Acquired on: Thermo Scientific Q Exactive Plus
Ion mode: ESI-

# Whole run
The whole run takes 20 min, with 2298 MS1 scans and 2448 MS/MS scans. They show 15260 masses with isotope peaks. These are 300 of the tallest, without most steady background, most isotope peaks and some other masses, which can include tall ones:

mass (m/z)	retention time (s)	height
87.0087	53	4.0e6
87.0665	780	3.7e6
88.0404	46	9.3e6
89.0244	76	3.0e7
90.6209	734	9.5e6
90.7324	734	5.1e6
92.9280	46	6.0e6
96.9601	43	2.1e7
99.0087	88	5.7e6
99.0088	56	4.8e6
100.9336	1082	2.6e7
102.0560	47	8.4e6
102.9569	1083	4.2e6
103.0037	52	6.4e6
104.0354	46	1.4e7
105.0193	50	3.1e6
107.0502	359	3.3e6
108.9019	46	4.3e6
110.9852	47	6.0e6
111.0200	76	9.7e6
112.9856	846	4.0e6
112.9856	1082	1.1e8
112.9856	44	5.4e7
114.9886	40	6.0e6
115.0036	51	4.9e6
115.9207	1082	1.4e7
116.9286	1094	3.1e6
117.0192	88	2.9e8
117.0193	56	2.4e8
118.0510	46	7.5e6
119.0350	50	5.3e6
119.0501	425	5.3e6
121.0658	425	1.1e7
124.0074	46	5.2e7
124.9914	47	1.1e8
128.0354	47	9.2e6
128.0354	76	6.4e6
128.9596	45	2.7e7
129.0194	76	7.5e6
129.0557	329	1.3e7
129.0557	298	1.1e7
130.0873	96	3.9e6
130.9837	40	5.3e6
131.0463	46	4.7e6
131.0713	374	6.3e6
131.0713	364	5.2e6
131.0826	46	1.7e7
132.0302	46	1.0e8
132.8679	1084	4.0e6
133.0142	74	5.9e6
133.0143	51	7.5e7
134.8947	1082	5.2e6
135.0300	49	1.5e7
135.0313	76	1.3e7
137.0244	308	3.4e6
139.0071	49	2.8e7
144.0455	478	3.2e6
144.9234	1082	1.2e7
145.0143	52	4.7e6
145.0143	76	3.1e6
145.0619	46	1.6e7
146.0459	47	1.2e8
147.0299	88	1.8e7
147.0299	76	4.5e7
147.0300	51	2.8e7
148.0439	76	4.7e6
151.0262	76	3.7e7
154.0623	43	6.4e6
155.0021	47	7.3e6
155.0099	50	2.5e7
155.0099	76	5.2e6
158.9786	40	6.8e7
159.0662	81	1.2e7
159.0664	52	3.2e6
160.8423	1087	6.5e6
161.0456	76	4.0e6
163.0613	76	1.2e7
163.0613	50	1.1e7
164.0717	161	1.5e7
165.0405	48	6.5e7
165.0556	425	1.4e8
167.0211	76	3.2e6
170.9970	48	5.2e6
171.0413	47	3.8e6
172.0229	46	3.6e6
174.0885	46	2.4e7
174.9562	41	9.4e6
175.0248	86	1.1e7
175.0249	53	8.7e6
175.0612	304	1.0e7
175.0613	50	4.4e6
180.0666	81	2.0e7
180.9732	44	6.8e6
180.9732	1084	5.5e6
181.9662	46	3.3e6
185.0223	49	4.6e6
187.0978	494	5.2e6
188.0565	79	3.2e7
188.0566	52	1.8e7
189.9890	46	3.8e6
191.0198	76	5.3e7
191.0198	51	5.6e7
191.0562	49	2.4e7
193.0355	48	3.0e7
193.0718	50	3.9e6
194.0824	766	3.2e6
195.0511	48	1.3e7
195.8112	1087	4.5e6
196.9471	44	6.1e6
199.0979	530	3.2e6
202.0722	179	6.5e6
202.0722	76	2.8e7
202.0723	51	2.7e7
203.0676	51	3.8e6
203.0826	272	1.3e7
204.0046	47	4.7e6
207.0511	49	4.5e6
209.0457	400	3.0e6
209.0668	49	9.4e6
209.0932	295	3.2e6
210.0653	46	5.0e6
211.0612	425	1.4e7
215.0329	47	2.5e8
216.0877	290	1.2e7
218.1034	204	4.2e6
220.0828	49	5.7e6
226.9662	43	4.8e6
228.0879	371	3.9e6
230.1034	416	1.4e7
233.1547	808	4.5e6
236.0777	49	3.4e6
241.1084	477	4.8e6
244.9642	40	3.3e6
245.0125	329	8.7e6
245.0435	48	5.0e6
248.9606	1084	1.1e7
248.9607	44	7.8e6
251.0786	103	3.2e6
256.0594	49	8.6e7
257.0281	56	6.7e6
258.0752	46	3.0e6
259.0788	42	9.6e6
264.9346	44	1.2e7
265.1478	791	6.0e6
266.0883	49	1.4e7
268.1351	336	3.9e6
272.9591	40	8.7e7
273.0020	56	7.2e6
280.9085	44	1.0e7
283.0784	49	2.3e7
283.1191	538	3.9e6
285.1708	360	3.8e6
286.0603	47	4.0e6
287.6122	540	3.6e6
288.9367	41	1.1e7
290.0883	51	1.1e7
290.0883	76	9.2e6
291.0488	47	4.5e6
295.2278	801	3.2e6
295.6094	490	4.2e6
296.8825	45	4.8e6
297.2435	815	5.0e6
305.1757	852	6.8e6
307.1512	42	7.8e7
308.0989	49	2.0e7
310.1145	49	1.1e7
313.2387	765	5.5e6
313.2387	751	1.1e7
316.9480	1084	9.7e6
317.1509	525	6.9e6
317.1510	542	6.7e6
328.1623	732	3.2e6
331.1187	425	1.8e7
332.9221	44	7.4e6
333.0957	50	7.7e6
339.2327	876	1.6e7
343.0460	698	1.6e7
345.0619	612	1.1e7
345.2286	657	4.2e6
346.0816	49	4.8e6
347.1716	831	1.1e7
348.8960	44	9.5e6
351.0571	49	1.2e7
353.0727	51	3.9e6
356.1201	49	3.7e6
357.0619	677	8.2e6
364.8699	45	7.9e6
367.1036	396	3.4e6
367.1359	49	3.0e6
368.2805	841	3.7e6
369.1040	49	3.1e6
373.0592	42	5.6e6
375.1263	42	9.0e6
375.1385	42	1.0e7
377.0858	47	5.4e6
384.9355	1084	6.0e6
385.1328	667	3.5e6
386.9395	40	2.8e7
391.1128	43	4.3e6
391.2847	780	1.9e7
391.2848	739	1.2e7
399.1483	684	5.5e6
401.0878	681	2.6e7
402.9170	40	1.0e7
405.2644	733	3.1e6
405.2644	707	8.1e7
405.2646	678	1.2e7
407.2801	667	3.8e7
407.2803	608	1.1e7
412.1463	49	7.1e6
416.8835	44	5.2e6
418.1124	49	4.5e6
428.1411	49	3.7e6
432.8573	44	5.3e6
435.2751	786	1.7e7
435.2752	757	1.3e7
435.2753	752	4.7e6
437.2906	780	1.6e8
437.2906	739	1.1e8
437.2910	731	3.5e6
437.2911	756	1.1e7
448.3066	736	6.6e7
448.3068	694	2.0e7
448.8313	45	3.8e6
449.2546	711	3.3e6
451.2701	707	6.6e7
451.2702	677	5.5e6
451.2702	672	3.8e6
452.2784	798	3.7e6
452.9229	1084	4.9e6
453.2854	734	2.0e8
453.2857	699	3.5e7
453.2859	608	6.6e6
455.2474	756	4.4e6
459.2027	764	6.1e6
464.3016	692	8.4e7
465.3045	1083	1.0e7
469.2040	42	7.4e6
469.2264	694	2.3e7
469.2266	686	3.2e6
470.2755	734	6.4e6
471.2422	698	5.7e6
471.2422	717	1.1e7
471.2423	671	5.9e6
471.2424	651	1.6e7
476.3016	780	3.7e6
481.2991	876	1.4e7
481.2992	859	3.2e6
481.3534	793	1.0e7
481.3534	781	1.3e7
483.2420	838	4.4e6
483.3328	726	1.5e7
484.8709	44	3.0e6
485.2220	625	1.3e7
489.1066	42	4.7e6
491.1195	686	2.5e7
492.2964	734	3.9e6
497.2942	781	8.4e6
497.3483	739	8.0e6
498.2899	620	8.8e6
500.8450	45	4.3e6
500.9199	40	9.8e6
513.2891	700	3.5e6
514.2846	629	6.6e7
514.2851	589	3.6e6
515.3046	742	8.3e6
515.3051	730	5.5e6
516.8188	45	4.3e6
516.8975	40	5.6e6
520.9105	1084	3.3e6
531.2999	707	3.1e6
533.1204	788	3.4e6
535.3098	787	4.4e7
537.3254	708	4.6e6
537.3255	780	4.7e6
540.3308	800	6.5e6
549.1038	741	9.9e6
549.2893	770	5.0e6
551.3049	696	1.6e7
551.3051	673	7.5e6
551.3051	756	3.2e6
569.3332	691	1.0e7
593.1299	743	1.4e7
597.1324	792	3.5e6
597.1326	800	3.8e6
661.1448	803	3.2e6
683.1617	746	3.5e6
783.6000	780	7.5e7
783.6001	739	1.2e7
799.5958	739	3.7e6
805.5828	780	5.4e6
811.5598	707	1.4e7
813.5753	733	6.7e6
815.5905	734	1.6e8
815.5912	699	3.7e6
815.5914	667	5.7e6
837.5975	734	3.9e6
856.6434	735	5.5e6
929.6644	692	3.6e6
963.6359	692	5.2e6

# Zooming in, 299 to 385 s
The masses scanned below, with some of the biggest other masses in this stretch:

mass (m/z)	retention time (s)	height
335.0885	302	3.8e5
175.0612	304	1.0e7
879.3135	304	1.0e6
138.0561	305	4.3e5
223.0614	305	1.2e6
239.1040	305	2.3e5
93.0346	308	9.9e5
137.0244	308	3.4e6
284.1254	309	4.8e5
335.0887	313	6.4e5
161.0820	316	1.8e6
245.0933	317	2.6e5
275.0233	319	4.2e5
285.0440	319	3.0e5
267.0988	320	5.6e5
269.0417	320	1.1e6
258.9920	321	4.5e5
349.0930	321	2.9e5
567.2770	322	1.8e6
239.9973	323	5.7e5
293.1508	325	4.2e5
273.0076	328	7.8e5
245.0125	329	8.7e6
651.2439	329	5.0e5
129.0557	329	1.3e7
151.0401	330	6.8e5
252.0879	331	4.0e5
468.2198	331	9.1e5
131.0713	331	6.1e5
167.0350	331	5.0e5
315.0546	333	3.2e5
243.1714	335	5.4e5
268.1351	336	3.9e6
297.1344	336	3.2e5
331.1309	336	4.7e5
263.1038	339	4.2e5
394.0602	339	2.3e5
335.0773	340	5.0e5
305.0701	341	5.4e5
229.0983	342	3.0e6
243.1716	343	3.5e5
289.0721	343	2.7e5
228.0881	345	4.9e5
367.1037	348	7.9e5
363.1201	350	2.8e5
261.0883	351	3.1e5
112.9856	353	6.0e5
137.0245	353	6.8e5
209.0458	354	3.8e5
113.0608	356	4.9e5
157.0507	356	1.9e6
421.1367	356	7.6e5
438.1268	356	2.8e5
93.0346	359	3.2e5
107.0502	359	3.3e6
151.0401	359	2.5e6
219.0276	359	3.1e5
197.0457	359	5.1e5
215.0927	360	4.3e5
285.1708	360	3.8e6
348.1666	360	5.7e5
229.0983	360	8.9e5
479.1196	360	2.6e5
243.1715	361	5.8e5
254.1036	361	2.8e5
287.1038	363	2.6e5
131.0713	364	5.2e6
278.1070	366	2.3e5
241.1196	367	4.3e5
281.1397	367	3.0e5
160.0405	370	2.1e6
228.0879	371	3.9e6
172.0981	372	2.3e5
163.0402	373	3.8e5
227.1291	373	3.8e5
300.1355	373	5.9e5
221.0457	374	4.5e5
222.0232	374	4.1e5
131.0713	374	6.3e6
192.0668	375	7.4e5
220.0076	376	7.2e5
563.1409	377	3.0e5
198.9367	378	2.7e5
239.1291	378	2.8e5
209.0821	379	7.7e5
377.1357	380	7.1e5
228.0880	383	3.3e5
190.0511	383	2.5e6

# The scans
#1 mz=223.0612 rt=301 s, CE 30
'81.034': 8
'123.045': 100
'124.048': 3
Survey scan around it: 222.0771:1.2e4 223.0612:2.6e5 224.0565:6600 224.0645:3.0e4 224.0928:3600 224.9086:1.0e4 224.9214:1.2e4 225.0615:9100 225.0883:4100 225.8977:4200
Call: C11H11O5-; most likely C11H12O5 as [M-H]-. No structure assigned. Estimated probability 0.99.
Candidates for C11H12O5 [M-H]-, with the chance of each:
4-(2,4-dihydroxy-6-methylphenyl)-4-oxobutanoic acid, Cc1cc(O)cc(O)c1C(=O)CCC(=O)O: 0.18
O=C(O)CCC(=O)Cc1cc(O)cc(O)c1 (in silico): 0.06
other: 0.76
Peaks:
81.034 C5H5O- (C6H6O4 lost)
123.045 C7H7O2- (C4H4O3 lost)

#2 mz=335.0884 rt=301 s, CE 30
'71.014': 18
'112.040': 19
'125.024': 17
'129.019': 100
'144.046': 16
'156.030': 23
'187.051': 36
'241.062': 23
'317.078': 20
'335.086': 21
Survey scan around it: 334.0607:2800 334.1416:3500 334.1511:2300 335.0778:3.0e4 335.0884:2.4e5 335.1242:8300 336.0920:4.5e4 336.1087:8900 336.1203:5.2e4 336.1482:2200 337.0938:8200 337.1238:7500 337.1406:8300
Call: C15H15N2O7-; most likely C15H16N2O7 as [M-H]-. No structure assigned. Estimated probability 1.00. Likely class: Carboxylic acids and derivatives.
Candidates for C15H16N2O7 [M-H]-, with the chance of each:
COC(=O)CC(NC(=O)CC1(O)C(=O)Nc2ccccc21)C(=O)O (in silico): 0.11
other: 0.89
Peaks:
71.014 C3H3O2-
112.040 C5H6NO2-
125.024 C6H5O3-
129.019 C5H5O4-
144.046 C9H6NO- (C6H9NO6 lost)
156.030 C6H6NO4- (C9H9NO3 lost)
187.051 C10H7N2O2- (C5H8O5 lost)
241.062 C13H9N2O3- (C2H6O4 lost)
317.078 C15H13N2O6- (H2O lost)
335.086 C15H15N2O7- precursor

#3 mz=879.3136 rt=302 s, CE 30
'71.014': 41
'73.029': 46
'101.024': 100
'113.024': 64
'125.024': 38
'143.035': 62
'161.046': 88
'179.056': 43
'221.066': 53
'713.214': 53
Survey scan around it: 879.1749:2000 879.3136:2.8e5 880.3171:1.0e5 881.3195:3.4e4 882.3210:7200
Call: C38H55O23-; most likely C37H54O21 as [M+HCOO]-. No structure assigned. Estimated probability 0.75.
Candidates for C37H54O21 [M+HCOO]-, with the chance of each:
CC(C)c1oc(=O)cc2c1C(O)C1OC(=O)C3(C)CC(OC4OC(COC5OC(CO)C(O)C(OC6OC(CO)C(O)C(O)C6O)C5O)C(O)C(O)C4O)CC2(C)C13: 0.10
other: 0.90
Peaks:
71.014 C3H3O2-
73.029 C3H5O2-
101.024 C4H5O3-
113.024 C5H5O3-
125.024 C6H5O3-
143.035 C6H7O4-
161.046 C6H9O5-
179.056 C6H11O6-
221.066 C8H13O7-
713.214 C28H41O21- (C10H14O2 lost)

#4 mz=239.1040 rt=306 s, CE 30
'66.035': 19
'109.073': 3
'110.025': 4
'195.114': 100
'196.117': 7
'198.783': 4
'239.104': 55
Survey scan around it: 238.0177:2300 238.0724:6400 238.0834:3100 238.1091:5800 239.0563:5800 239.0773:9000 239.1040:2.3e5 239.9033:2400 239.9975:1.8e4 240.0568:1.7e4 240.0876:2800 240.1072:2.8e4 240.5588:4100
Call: C11H15N2O4-; most likely C11H16N2O4 as [M-H]-. No structure assigned. Estimated probability 0.99. Likely class: Carboxylic acids and derivatives.
Candidates for C11H16N2O4 [M-H]-, with the chance of each:
NC(CCCCn1cccc1C(=O)O)C(=O)O (in silico): 0.17
other: 0.83
Peaks:
66.035 C4H4N- (C7H11NO4 lost)
110.025 C5H4NO2- (C6H11NO2 lost)
195.114 C10H15N2O2- (CO2 lost)
239.104 C11H15N2O4- precursor

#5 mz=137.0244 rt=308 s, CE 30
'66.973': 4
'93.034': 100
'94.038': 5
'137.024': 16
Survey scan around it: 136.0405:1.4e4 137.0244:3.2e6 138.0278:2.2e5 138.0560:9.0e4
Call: C7H5O3-; most likely C7H6O3 as [M-H]-. No structure assigned. Estimated probability 0.93.
Candidates for C7H6O3 [M-H]-, with the chance of each:
Salicylic acid, O=C(O)c1ccccc1O: 0.36
4-Hydroxybenzoic acid, O=C(O)c1ccc(O)cc1: 0.04
3-hydroxybenzoic acid, O=C(O)c1cccc(O)c1: 0.04
other: 0.56
Peaks:
93.034 C6H5O- (CO2 lost)
137.024 C7H5O3- precursor

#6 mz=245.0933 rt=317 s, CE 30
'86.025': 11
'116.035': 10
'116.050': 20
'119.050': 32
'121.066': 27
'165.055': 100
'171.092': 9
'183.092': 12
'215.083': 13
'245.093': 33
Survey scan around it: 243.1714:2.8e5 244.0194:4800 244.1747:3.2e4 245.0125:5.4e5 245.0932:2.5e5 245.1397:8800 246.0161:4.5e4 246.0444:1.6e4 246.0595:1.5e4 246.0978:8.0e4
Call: C13H13N2O3-; most likely C13H14N2O3 as [M-H]-. No structure assigned. Estimated probability 0.99.
Candidates for C13H14N2O3 [M-H]-, with the chance of each:
O=C(O)C1Cc2c([nH]c3ccccc23)C(CO)N1: 0.29
O=CCNC(Cc1c[nH]c2ccccc12)C(=O)O (in silico): 0.05
N-Acetyltryptophan, CC(=O)NC(Cc1c[nH]c2ccccc12)C(=O)O: 0.03
other: 0.63
Peaks:
86.025 C3H4NO2- (C10H9NO lost)
116.035 C4H6NO3- (C9H7N lost)
116.050 C8H6N- (C5H7NO3 lost)
119.050 C8H7O- (C5H6N2O2 lost)
121.066 C8H9O- (C5H4N2O2 lost)
165.055 C9H9O3- (C4H4N2 lost)
171.092 C11H11N2- (C2H2O3 lost)
183.092 C12H11N2- (CH2O3 lost)
215.083 C12H11N2O2- (CH2O lost)
245.093 C13H13N2O3- precursor

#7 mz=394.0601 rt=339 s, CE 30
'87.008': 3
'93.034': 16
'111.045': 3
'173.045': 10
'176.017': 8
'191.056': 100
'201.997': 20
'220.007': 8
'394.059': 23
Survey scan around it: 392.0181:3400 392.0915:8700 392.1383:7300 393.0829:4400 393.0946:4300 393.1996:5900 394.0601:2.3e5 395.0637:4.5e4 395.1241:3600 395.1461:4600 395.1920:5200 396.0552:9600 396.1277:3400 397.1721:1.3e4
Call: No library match. Candidate ion formulas, none certain: C17H16NO8S- 0.88. Top candidate: [M-H]- of C17H17NO8S. Assuming C17H16NO8S-: assigned product ions: 220.007 C10H6NO3S-, 191.056 C7H11O6-, 176.017 C9H6NOS-, 173.045 C7H9O5-, 93.034 C6H5O-.

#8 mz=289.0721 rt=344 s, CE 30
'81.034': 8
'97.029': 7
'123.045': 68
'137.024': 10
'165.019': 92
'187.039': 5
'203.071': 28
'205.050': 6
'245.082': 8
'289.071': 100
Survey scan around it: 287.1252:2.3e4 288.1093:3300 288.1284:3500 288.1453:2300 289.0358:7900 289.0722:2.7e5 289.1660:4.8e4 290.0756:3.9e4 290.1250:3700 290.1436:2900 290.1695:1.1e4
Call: Ion formula C15H13O6-; adduct and structure open. Estimated probability 1.00.
Peaks:
81.034 C5H5O-
97.029 C5H5O2- (C10H8O4 lost)
123.045 C7H7O2- (C8H6O4 lost)
137.024 C7H5O3- (C8H8O3 lost)
165.019 C8H5O4- (C7H8O2 lost)
187.039 C11H7O3- (C4H6O3 lost)
203.071 C12H11O3- (C3H2O3 lost)
205.050 C11H9O4- (C4H4O2 lost)
245.082 C14H13O4- (CO2 lost)
289.071 C15H13O6- precursor

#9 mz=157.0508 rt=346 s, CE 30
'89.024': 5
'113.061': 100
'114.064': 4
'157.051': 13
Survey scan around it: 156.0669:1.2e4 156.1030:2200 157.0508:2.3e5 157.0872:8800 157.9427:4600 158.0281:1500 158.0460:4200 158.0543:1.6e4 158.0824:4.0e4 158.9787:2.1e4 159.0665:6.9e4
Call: C7H9O4-; most likely C7H10O4 as [M-H]-. No structure assigned. Estimated probability 0.87.
Candidates for C7H10O4 [M-H]-, with the chance of each:
4-oxo-3-propan-2-yloxetane-2-carboxylic acid, CC(C)C1C(=O)OC1C(=O)O: 0.07
1,3-dimethylcyclopropane-1,2-dicarboxylic acid, CC1C(C(=O)O)C1(C)C(=O)O: 0.06
other: 0.87
Peaks:
89.024 C3H5O3- (C4H4O lost)
113.061 C6H9O2- (CO2 lost)
157.051 C7H9O4- precursor

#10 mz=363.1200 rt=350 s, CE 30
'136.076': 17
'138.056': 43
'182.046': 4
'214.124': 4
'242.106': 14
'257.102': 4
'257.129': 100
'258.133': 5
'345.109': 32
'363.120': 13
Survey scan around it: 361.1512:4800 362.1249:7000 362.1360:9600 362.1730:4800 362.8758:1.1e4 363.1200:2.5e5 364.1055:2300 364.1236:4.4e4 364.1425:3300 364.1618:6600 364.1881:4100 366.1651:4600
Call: Best ion formula, uncertain: C17H19N2O7-. Estimated probability 0.57.
Peaks:
136.076 C8H10NO-
138.056 C7H8NO2-
242.106 C14H14N2O2-•
257.129 C15H17N2O2- (C2H2O5 lost)
345.109 C17H17N2O6- (H2O lost)
363.120 C17H19N2O7- precursor

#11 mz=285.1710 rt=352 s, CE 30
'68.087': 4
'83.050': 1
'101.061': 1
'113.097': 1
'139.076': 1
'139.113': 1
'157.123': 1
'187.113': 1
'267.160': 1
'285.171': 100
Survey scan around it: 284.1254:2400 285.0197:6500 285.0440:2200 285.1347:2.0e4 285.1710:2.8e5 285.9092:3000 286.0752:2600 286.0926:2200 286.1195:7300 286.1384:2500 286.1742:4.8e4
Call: Best ion formula, uncertain: C15H25O5-. Estimated probability 0.87.
Candidates for C15H26O5 [M-H]-, with the chance of each:
10-oxo-10-(oxolan-2-ylmethoxy)decanoic acid, O=C(O)CCCCCCCCC(=O)OCC1CCCO1: 0.20
10-[2-(oxiran-2-yl)propan-2-yloxy]-10-oxodecanoic acid, CC(C)(OC(=O)CCCCCCCCC(=O)O)C1CO1: 0.05
CC1CCC2CC1OOC2(C)C(O)CC(=O)C(C)(C)O: 0.04
other: 0.71
Peaks:
83.050 C5H7O-
101.061 C5H9O2- (C10H16O3 lost)
113.097 C7H13O- (C8H12O4 lost)
139.076 C8H11O2- (C7H14O3 lost)
139.113 C9H15O- (C6H10O4 lost)
157.123 C9H17O2- (C6H8O3 lost)
187.113 C13H15O-
267.160 C15H23O4- (H2O lost)
285.171 C15H25O5- precursor

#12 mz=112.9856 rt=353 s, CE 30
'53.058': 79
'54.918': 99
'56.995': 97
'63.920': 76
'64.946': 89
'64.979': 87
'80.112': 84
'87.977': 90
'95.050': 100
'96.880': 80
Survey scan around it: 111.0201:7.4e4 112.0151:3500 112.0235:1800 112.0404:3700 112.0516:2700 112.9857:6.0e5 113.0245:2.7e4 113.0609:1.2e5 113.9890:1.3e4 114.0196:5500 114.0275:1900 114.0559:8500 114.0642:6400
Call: Best ion formula, uncertain: C2F3O2-. Some main peaks are unassigned, so the spectrum may be mixed.

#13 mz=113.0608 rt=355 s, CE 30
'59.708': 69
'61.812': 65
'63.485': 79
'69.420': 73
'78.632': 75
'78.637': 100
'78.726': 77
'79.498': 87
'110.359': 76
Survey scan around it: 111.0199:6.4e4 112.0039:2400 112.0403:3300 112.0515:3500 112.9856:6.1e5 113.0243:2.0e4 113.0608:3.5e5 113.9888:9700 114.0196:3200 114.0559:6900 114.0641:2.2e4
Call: Appears at about the same time as scan 9, which has this ion among its fragments, so it may be a piece formed before the scan. Going by this scan only: Best ion formula, uncertain: C6H9O2-. Another ion of the same compound would help confirm this. Some main peaks are unassigned, so the spectrum may be mixed. The spectrum may be mixed.

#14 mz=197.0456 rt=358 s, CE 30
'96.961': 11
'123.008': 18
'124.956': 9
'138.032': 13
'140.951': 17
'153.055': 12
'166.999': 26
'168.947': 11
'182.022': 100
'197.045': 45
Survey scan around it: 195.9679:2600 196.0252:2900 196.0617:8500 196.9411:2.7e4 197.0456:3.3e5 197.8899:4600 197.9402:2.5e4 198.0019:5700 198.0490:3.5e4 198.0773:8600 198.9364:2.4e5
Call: Neutral formula C9H10O5 ([M-H]-); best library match Syringic acid, SMILES COc1cc(C(=O)O)cc(OC)c1O. (Benzene and substituted derivatives).
Peaks:
138.032 C7H6O3-•
153.055 C8H9O3- (CO2 lost)
182.022 C8H6O5-•
197.045 C9H9O5- precursor

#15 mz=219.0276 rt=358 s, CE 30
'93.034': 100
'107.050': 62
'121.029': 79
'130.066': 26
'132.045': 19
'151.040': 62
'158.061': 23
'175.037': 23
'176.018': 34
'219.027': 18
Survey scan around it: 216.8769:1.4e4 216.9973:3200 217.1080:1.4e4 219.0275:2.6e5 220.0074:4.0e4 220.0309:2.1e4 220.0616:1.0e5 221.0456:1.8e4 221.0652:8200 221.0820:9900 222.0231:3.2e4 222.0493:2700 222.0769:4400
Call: Appears at about the same time as scan 14, and together they fit one molecule, C9H10O5, as [M-H]- there and [M+Na-2H]- here. That would make the ion C9H8NaO5-.
Peaks:
93.034 C6H5O- (C3H3NaO4 lost)
107.050 C7H7O- (C2HNaO4 lost)
121.029 C7H5O2- (C2H3NaO3 lost)
151.040 C8H7O3- (CHNaO2 lost)
175.037 C8H8NaO3- (CO2 lost)
219.027 C9H8NaO5- precursor

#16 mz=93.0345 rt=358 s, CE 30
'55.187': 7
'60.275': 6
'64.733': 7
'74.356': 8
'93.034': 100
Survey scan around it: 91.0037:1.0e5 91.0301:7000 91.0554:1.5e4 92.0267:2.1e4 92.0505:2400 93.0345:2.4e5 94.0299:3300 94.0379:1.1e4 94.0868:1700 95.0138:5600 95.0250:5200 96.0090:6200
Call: Best ion formula, uncertain: C6H5O-. May be an in-source fragment.

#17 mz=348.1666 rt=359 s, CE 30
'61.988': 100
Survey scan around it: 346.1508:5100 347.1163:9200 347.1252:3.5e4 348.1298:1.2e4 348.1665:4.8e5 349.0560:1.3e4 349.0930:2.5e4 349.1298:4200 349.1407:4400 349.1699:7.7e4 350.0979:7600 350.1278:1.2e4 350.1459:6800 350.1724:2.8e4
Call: Ion formula C15H26NO8-; adduct and structure open. Estimated probability 0.93.

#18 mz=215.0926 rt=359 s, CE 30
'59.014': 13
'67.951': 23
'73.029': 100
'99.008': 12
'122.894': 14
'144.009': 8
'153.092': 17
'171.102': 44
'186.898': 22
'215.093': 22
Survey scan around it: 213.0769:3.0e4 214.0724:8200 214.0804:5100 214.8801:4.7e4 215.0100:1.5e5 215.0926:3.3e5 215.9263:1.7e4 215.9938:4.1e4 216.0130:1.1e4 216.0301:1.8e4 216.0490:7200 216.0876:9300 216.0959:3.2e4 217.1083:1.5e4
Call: C10H15O5-; most likely C10H16O5 as [M-H]-. No structure assigned. Estimated probability 0.97.
Peaks:
59.014 C2H3O2- (C8H12O3 lost)
73.029 C3H5O2- (C7H10O3 lost)
99.008 C4H3O3- (C6H12O2 lost)
153.092 C9H13O2- (CH2O3 lost)
171.102 C9H15O3- (CO2 lost)
215.093 C10H15O5- precursor

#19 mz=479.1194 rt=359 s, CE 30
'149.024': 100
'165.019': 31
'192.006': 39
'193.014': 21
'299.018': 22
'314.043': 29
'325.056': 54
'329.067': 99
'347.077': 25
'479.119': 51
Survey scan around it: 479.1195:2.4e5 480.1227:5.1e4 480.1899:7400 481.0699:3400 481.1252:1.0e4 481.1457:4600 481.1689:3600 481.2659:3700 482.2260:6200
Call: C22H23O12-; most likely C22H24O12 as [M-H]-. No structure assigned. Estimated probability 1.00.
Peaks:
149.024 C8H5O3-
165.019 C8H5O4-
193.014 C9H5O5-
314.043 C16H10O7-•
325.056 C14H13O9- (C8H10O3 lost)
329.067 C17H13O7- (C5H10O5 lost)
347.077 C17H15O8- (C5H8O4 lost)
479.119 C22H23O12- precursor

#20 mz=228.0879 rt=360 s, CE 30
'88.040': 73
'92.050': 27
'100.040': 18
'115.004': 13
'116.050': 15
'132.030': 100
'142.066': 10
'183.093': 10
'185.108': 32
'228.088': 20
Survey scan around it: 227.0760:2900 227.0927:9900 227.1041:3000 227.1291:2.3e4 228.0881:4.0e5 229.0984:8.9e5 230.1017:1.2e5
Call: C10H14NO5-; most likely C10H15NO5 as [M-H]-. No structure assigned. Estimated probability 0.95. Likely class: Carboxylic acids and derivatives.
Candidates for C10H15NO5 [M-H]-, with the chance of each:
CCC=CCC(=O)NC(CC(=O)O)C(=O)O (in silico): 0.16
CC(C)=CCC(=O)NC(CC(=O)O)C(=O)O (in silico): 0.04
other: 0.80
Peaks:
88.040 C3H6NO2- (C7H8O3 lost)
92.050 C6H6N- (C4H8O5 lost)
100.040 C4H6NO2- (C6H8O3 lost)
115.004 C4H3O4- (C6H11NO lost)
116.050 C8H6N-
132.030 C4H6NO4- (C6H8O lost)
228.088 C10H14NO5- precursor

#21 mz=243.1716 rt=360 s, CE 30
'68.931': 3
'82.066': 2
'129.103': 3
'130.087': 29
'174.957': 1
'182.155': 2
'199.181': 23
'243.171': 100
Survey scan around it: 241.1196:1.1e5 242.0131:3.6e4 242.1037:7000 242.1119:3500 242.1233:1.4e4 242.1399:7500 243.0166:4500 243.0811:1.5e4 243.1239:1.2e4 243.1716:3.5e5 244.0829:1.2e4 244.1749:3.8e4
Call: C12H23N2O3-; most likely C12H24N2O3 as [M-H]-. No structure assigned. Estimated probability 1.00. Likely class: Carboxylic acids and derivatives.
Peaks:
82.066 C5H8N- (C7H15NO3 lost)
129.103 C6H13N2O- (C6H10O2 lost)
130.087 C6H12NO2- (C6H11NO lost)
182.155 C11H20NO- (CH3NO2 lost)
199.181 C11H23N2O- (CO2 lost)
243.171 C12H23N2O3- precursor

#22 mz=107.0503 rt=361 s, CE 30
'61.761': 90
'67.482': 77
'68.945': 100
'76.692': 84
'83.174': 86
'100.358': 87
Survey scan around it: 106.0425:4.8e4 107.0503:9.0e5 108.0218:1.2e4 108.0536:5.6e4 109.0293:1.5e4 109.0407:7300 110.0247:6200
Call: Ion formula C7H7O-; adduct and structure open. May be an in-source fragment. Some main peaks are unassigned, so the spectrum may be mixed.

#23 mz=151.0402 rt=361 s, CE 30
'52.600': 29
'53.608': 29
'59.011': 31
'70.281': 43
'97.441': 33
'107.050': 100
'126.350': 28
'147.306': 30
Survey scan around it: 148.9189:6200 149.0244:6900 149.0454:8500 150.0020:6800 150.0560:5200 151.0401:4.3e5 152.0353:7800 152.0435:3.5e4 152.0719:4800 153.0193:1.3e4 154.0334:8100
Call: C8H7O3-; most likely C8H8O3 as [M-H]-. No structure assigned. Some main peaks are unassigned, so the spectrum may be mixed.

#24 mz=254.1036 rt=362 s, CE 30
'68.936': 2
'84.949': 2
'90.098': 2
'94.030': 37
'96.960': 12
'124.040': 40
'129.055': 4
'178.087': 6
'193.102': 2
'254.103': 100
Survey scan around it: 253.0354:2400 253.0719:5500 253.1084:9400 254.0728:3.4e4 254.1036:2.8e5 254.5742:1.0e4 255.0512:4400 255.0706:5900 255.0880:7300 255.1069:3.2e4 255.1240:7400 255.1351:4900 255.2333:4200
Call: C12H16NO5-; most likely C12H17NO5 as [M-H]-. No structure assigned. Estimated probability 0.73.
Candidates for C12H17NO5 [M-H]-, with the chance of each:
O=Cc1ccc(CO)n1CCCCC(O)C(=O)O (in silico): 0.12
other: 0.88
Peaks:
94.030 C5H4NO- (C7H12O4 lost)
124.040 C6H6NO2- (C6H10O3 lost)
129.055 C6H9O3- (C6H7NO2 lost)
178.087 C10H12NO2- (C2H4O3 lost)
254.103 C12H16NO5- precursor

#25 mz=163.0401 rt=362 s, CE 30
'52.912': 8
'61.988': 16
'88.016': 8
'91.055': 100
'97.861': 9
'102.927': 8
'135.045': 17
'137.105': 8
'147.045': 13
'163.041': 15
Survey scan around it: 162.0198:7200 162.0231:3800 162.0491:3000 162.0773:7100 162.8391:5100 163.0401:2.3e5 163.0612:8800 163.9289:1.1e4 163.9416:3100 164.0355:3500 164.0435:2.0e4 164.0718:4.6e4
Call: Ion formula C9H7O3-; adduct and structure open. Estimated probability 1.00.
Peaks:
91.055 C7H7- (C2O3 lost)
135.045 C8H7O2- (CO lost)
163.041 C9H7O3- precursor

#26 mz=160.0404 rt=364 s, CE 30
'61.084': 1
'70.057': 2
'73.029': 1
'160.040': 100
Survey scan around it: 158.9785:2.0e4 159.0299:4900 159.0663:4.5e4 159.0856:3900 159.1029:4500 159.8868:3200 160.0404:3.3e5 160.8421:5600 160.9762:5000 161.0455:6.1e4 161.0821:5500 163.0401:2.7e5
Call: Best ion formula, uncertain: C9H6NO2-.

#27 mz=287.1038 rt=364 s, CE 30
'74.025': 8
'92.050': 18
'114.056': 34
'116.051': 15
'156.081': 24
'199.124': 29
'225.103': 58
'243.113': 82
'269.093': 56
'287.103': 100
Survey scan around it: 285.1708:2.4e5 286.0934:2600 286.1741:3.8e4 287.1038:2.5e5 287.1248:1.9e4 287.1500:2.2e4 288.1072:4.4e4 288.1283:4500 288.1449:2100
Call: C15H15N2O4-; most likely C15H16N2O4 as [M-H]-. No structure assigned. Estimated probability 0.99.
Candidates for C15H16N2O4 [M-H]-, with the chance of each:
O=C(O)CCC1NC(C(=O)O)Cc2c1[nH]c1ccccc21: 0.35
CC1(CC(=O)O)NC(C(=O)O)Cc2c1[nH]c1ccccc21 (in silico): 0.03
other: 0.62
Peaks:
74.025 C2H4NO2-
92.050 C6H6N- (C9H9NO4 lost)
114.056 C5H8NO2- (C10H7NO2 lost)
116.051 C8H6N- (C7H9NO4 lost)
156.081 C11H10N- (C4H5NO4 lost)
199.124 C13H15N2- (C2O4 lost)
225.103 C14H13N2O- (CH2O3 lost)
243.113 C14H15N2O2- (CO2 lost)
269.093 C15H13N2O3- (H2O lost)
287.103 C15H15N2O4- precursor

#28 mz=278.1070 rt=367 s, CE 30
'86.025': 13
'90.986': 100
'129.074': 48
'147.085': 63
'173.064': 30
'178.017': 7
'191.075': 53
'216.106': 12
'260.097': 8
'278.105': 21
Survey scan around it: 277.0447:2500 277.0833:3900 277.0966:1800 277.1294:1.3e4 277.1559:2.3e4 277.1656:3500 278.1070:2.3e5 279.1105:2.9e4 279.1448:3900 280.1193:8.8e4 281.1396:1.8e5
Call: C11H20NO5S-; most likely C11H21NO5S as [M-H]-. No structure assigned. Estimated probability 0.99. Likely class: Carboxylic acids and derivatives.
Candidates for C11H21NO5S [M-H]-, with the chance of each:
CCCCCC(O)C(SCC(N)C(=O)O)C(=O)O (in silico): 0.18
other: 0.82
Peaks:
86.025 C3H4NO2- (C8H16O3S lost)
90.986 C2H3O2S- (C9H17NO3 lost)
129.074 C7H13S- (C4H7NO5 lost)
147.085 C7H15OS- (C4H5NO4 lost)
173.064 C8H13O2S- (C3H7NO3 lost)
178.017 C5H8NO4S- (C6H12O lost)
191.075 C8H15O3S- (C3H5NO2 lost)
216.106 C10H18NO2S- (CH2O3 lost)
278.105 C11H20NO5S- precursor

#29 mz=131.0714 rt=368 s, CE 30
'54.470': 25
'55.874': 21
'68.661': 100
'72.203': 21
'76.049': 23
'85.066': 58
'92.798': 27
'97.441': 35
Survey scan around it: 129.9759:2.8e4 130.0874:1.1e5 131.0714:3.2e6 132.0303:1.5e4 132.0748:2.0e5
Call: Ion formula C6H11O3-; adduct and structure open. This scan alone may not settle the call. Some main peaks are unassigned, so the spectrum may be mixed.

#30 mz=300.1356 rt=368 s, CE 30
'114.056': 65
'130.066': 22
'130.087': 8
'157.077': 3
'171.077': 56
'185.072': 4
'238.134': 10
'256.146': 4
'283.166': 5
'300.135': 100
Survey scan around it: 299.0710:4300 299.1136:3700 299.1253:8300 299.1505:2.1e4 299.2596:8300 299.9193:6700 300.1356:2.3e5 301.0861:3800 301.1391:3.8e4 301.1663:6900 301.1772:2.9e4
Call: Likely trp-pro, NC(Cc1c[nH]c2ccccc12)C(=O)N1CCCC1C(=O)O or a close isomer (C16H19N3O3, [M-H]-). Estimated probability 0.87. Likely class: Carboxylic acids and derivatives.
Peaks:
114.056 C5H8NO2- (C11H10N2O lost)
130.066 C9H8N- (C7H10N2O3 lost)
130.087 C6H12NO2- (C10H6N2O lost)
157.077 C10H9N2- (C6H9NO3 lost)
171.077 C7H11N2O3- (C9H7N lost)
185.072 C11H9N2O- (C5H9NO2 lost)
238.134 C15H16N3- (CH2O3 lost)
256.146 C15H18N3O- (CO2 lost)
300.135 C16H18N3O3- precursor

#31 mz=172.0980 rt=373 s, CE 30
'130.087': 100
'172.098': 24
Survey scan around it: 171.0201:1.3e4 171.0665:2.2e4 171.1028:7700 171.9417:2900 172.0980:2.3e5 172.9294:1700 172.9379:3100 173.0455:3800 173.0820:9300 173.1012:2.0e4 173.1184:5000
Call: C8H14NO3-; most likely C8H15NO3 as [M-H]-. No structure assigned. Estimated probability 0.93. Likely class: Carboxylic acids and derivatives. This scan alone may not settle the call.
Candidates for C8H15NO3 [M-H]-, with the chance of each:
N-acetyl-l-leucine, CC(=O)NC(CC(C)C)C(=O)O: 0.47
N-Acetyl-allo-isoleucine, CCC(C)C(NC(C)=O)C(=O)O: 0.17
other: 0.36
Peaks:
130.087 C6H12NO2- (C2H2O lost)
172.098 C8H14NO3- precursor

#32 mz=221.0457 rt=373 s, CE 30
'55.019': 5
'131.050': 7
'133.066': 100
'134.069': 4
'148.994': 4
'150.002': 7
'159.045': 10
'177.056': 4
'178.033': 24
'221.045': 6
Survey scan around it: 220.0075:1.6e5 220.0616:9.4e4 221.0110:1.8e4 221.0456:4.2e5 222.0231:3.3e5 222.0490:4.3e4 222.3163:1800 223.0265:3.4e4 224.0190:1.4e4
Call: Best ion formula, uncertain: C11H9O5-. Another ion of the same compound would help confirm this. Estimated probability 0.80.
Peaks:
55.019 C3H3O- (C8H6O4 lost)
131.050 C9H7O- (C2H2O4 lost)
133.066 C9H9O- (C2O4 lost)
159.045 C10H7O2- (CH2O3 lost)
221.045 C11H9O5- precursor

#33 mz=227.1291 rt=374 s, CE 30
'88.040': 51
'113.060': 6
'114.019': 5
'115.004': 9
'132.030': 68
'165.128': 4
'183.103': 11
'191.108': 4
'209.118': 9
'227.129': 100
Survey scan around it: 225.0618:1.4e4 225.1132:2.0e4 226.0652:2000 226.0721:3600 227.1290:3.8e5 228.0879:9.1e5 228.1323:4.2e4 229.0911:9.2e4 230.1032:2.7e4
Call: Best ion formula, uncertain: C12H19O4-. Some main peaks are unassigned, so the spectrum may be mixed.

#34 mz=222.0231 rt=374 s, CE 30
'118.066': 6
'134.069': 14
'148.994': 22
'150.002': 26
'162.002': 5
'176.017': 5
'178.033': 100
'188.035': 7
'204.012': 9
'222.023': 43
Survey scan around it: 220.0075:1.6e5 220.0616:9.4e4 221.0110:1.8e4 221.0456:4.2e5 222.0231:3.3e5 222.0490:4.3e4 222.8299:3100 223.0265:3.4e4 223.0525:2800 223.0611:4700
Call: Ion formula C10H8NO3S-; adduct and structure open. Estimated probability 1.00.
Peaks:
118.066 C8H8N- (C2O3S lost)
150.002 C7H4NOS- (C3H4O2 lost)
176.017 C9H6NOS- (CH2O2 lost)
178.033 C9H8NOS- (CO2 lost)
188.035 C10H6NO3- (H2S lost)
204.012 C10H6NO2S- (H2O lost)
222.023 C10H8NO3S- precursor

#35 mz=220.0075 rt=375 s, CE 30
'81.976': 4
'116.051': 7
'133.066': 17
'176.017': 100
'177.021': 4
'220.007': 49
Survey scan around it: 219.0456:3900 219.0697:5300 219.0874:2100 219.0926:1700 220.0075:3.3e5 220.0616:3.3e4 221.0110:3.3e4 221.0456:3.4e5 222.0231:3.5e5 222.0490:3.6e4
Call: C10H6NO3S-; most likely C10H7NO3S as [M-H]-. No structure assigned. Estimated probability 0.93.
Candidates for C10H7NO3S [M-H]-, with the chance of each:
2-oxo-5-thiophen-2-yl-1H-pyridine-3-carboxylic acid, O=C(O)c1cc(-c2cccs2)c[nH]c1=O: 0.06
5-(3-hydroxyphenyl)-1,3-thiazole-4-carboxylic acid, O=C(O)c1ncsc1-c1cccc(O)c1: 0.04
other: 0.90
Peaks:
116.051 C8H6N- (C2O3S lost)
176.017 C9H6NOS- (CO2 lost)
220.007 C10H6NO3S- precursor

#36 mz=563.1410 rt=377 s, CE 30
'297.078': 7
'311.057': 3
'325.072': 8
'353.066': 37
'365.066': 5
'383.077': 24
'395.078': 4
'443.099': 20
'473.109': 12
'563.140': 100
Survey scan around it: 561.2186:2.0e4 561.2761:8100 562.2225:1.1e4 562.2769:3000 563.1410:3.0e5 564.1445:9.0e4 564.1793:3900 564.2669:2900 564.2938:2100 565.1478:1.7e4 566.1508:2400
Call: [M-H]- of C26H28O14: Isoschaftoside, O=c1cc(-c2ccc(O)cc2)oc2c(C3OC(CO)C(O)C(O)C3O)c(O)c(C3OCC(O)C(O)C3O)c(O)c12, or an isomer much like it. Estimated probability 0.99. Likely class: Flavonoids.
Peaks:
325.072 C18H13O6-
353.066 C19H13O7-
365.066 C20H13O7- (C6H14O7 lost)
383.077 C20H15O8- (C6H12O6 lost)
443.099 C22H19O10- (C4H8O4 lost)
473.109 C23H21O11- (C3H6O3 lost)
563.140 C26H27O14- precursor

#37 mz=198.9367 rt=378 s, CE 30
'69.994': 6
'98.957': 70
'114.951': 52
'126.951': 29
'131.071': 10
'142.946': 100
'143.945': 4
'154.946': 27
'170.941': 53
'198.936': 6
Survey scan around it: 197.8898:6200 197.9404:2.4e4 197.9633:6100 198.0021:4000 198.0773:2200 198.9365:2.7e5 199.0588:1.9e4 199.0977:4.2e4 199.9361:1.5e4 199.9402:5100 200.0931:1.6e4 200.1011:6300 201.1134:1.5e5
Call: Reads as inorganic or metal-containing ion. Estimated probability 0.80.

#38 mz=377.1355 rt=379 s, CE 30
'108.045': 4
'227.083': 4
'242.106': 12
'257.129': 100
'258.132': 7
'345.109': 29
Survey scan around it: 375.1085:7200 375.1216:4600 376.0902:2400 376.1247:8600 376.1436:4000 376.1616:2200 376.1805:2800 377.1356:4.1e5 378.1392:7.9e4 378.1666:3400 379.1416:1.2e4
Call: Best ion formula, uncertain: C18H21N2O7-. Estimated probability 0.66.
Peaks:
227.083 C13H11N2O2- (C5H10O5 lost)
242.106 C14H14N2O2-•
257.129 C15H17N2O2- (C3H4O5 lost)
345.109 C17H17N2O6- (CH4O lost)

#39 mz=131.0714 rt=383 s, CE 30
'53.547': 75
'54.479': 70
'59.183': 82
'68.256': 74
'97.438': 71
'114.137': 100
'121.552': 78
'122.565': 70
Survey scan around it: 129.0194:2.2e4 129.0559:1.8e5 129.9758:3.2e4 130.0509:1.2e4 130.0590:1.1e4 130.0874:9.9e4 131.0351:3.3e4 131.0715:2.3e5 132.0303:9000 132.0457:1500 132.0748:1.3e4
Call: Ion formula C6H11O3-; adduct and structure open. This scan alone may not settle the call. Some main peaks are unassigned, so the spectrum may be mixed.

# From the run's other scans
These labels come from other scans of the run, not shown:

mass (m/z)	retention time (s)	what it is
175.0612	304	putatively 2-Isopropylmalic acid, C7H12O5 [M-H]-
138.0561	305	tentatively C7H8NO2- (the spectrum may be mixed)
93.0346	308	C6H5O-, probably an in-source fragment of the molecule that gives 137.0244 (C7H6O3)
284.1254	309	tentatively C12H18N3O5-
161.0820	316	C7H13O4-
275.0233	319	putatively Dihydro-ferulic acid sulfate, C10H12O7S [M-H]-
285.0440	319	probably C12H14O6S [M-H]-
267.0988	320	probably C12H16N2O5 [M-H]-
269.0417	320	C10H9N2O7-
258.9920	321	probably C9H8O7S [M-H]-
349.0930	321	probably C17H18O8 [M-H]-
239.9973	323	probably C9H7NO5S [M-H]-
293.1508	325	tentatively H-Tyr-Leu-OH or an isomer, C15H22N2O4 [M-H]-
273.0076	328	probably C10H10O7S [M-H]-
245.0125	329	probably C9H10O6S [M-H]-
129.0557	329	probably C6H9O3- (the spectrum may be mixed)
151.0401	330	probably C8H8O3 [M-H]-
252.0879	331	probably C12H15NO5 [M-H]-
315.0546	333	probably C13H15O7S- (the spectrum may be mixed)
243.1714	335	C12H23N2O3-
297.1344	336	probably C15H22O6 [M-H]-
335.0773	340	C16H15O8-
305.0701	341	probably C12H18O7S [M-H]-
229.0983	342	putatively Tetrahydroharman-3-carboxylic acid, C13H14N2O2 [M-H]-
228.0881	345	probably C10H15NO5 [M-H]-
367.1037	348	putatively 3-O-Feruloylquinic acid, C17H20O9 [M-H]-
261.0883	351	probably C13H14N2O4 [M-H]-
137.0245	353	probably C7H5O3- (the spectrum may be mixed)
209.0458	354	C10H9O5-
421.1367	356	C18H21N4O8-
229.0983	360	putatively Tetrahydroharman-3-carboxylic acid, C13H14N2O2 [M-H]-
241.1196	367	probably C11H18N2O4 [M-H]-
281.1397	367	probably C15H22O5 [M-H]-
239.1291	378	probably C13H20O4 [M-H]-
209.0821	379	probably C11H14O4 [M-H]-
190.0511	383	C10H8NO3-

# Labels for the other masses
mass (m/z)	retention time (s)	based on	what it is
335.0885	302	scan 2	probably C15H16N2O7 [M-H]-
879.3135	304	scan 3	probably C37H54O21 [M+HCOO]-
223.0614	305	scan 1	probably C11H12O5 [M-H]-
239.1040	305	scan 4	probably C11H16N2O4 [M-H]-
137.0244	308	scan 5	probably C7H6O3 [M-H]-
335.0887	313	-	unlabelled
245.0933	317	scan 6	probably C13H14N2O3 [M-H]-
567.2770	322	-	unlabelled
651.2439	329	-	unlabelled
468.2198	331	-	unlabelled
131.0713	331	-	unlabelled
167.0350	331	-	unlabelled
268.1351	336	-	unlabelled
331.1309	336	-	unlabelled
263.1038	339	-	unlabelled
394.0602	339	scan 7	unlabelled
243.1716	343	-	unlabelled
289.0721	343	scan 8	C15H13O6-
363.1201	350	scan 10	tentatively C17H19N2O7-
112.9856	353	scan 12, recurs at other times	tentatively C2F3O2- (the spectrum may be mixed) (perhaps background, or a peak's tail)
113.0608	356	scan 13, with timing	C6H9O2-, probably an in-source fragment of the molecule that gives 157.0507 (C7H10O4)
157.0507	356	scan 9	probably C7H10O4 [M-H]-
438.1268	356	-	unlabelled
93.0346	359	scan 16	tentatively C6H5O-
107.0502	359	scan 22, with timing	C7H7O-, probably an in-source fragment of the molecule that gives 151.0401 (C8H8O3)
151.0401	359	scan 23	probably C8H8O3 [M-H]- (the spectrum may be mixed)
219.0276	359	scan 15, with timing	probably [M+Na-2H]- of the molecule that gives 197.0457 (putatively Syringic acid)
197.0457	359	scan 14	putatively Syringic acid, C9H10O5 [M-H]-
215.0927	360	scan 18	probably C10H16O5 [M-H]-
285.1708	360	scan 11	tentatively C15H25O5-
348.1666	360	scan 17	C15H26NO8-
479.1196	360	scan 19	probably C22H24O12 [M-H]-
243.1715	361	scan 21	probably C12H24N2O3 [M-H]-
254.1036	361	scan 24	probably C12H17NO5 [M-H]-
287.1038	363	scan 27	probably C15H16N2O4 [M-H]-
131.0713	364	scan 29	probably C6H11O3- (the spectrum may be mixed)
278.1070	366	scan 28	probably C11H21NO5S [M-H]-
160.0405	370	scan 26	tentatively C9H6NO2-
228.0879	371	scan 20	probably C10H15NO5 [M-H]-
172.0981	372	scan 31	probably C8H15NO3 [M-H]-
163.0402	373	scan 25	C9H7O3-
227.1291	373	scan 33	tentatively C12H19O4- (the spectrum may be mixed)
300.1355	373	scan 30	likely trp-pro or an isomer, C16H19N3O3 [M-H]-
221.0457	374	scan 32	tentatively C11H9O5-
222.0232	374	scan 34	C10H8NO3S-
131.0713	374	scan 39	probably C6H11O3- (the spectrum may be mixed)
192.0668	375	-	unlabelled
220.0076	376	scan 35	probably C10H7NO3S [M-H]-
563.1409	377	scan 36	Isoschaftoside or an isomer, C26H28O14 [M-H]-
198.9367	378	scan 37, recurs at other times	probably an inorganic or metal-containing ion (perhaps background, or a peak's tail)
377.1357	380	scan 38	tentatively C18H21N2O7-
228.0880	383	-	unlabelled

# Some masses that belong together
- At 308 s, 2 masses probably come from one molecule, C7H6O3: 137.0244 [M-H]- and 93.0346 fragment.
- At 356 s, 2 masses probably come from one molecule, C7H10O4: 157.0507 [M-H]- and 113.0608 fragment.
- At 359 s, 2 masses probably come from one molecule, C8H8O3: 151.0401 [M-H]- and 107.0502 fragment.
- At 359 s, 2 masses probably come from one molecule, putatively Syringic acid (C9H10O5): 197.0457 [M-H]- and 219.0276 [M+Na-2H]-.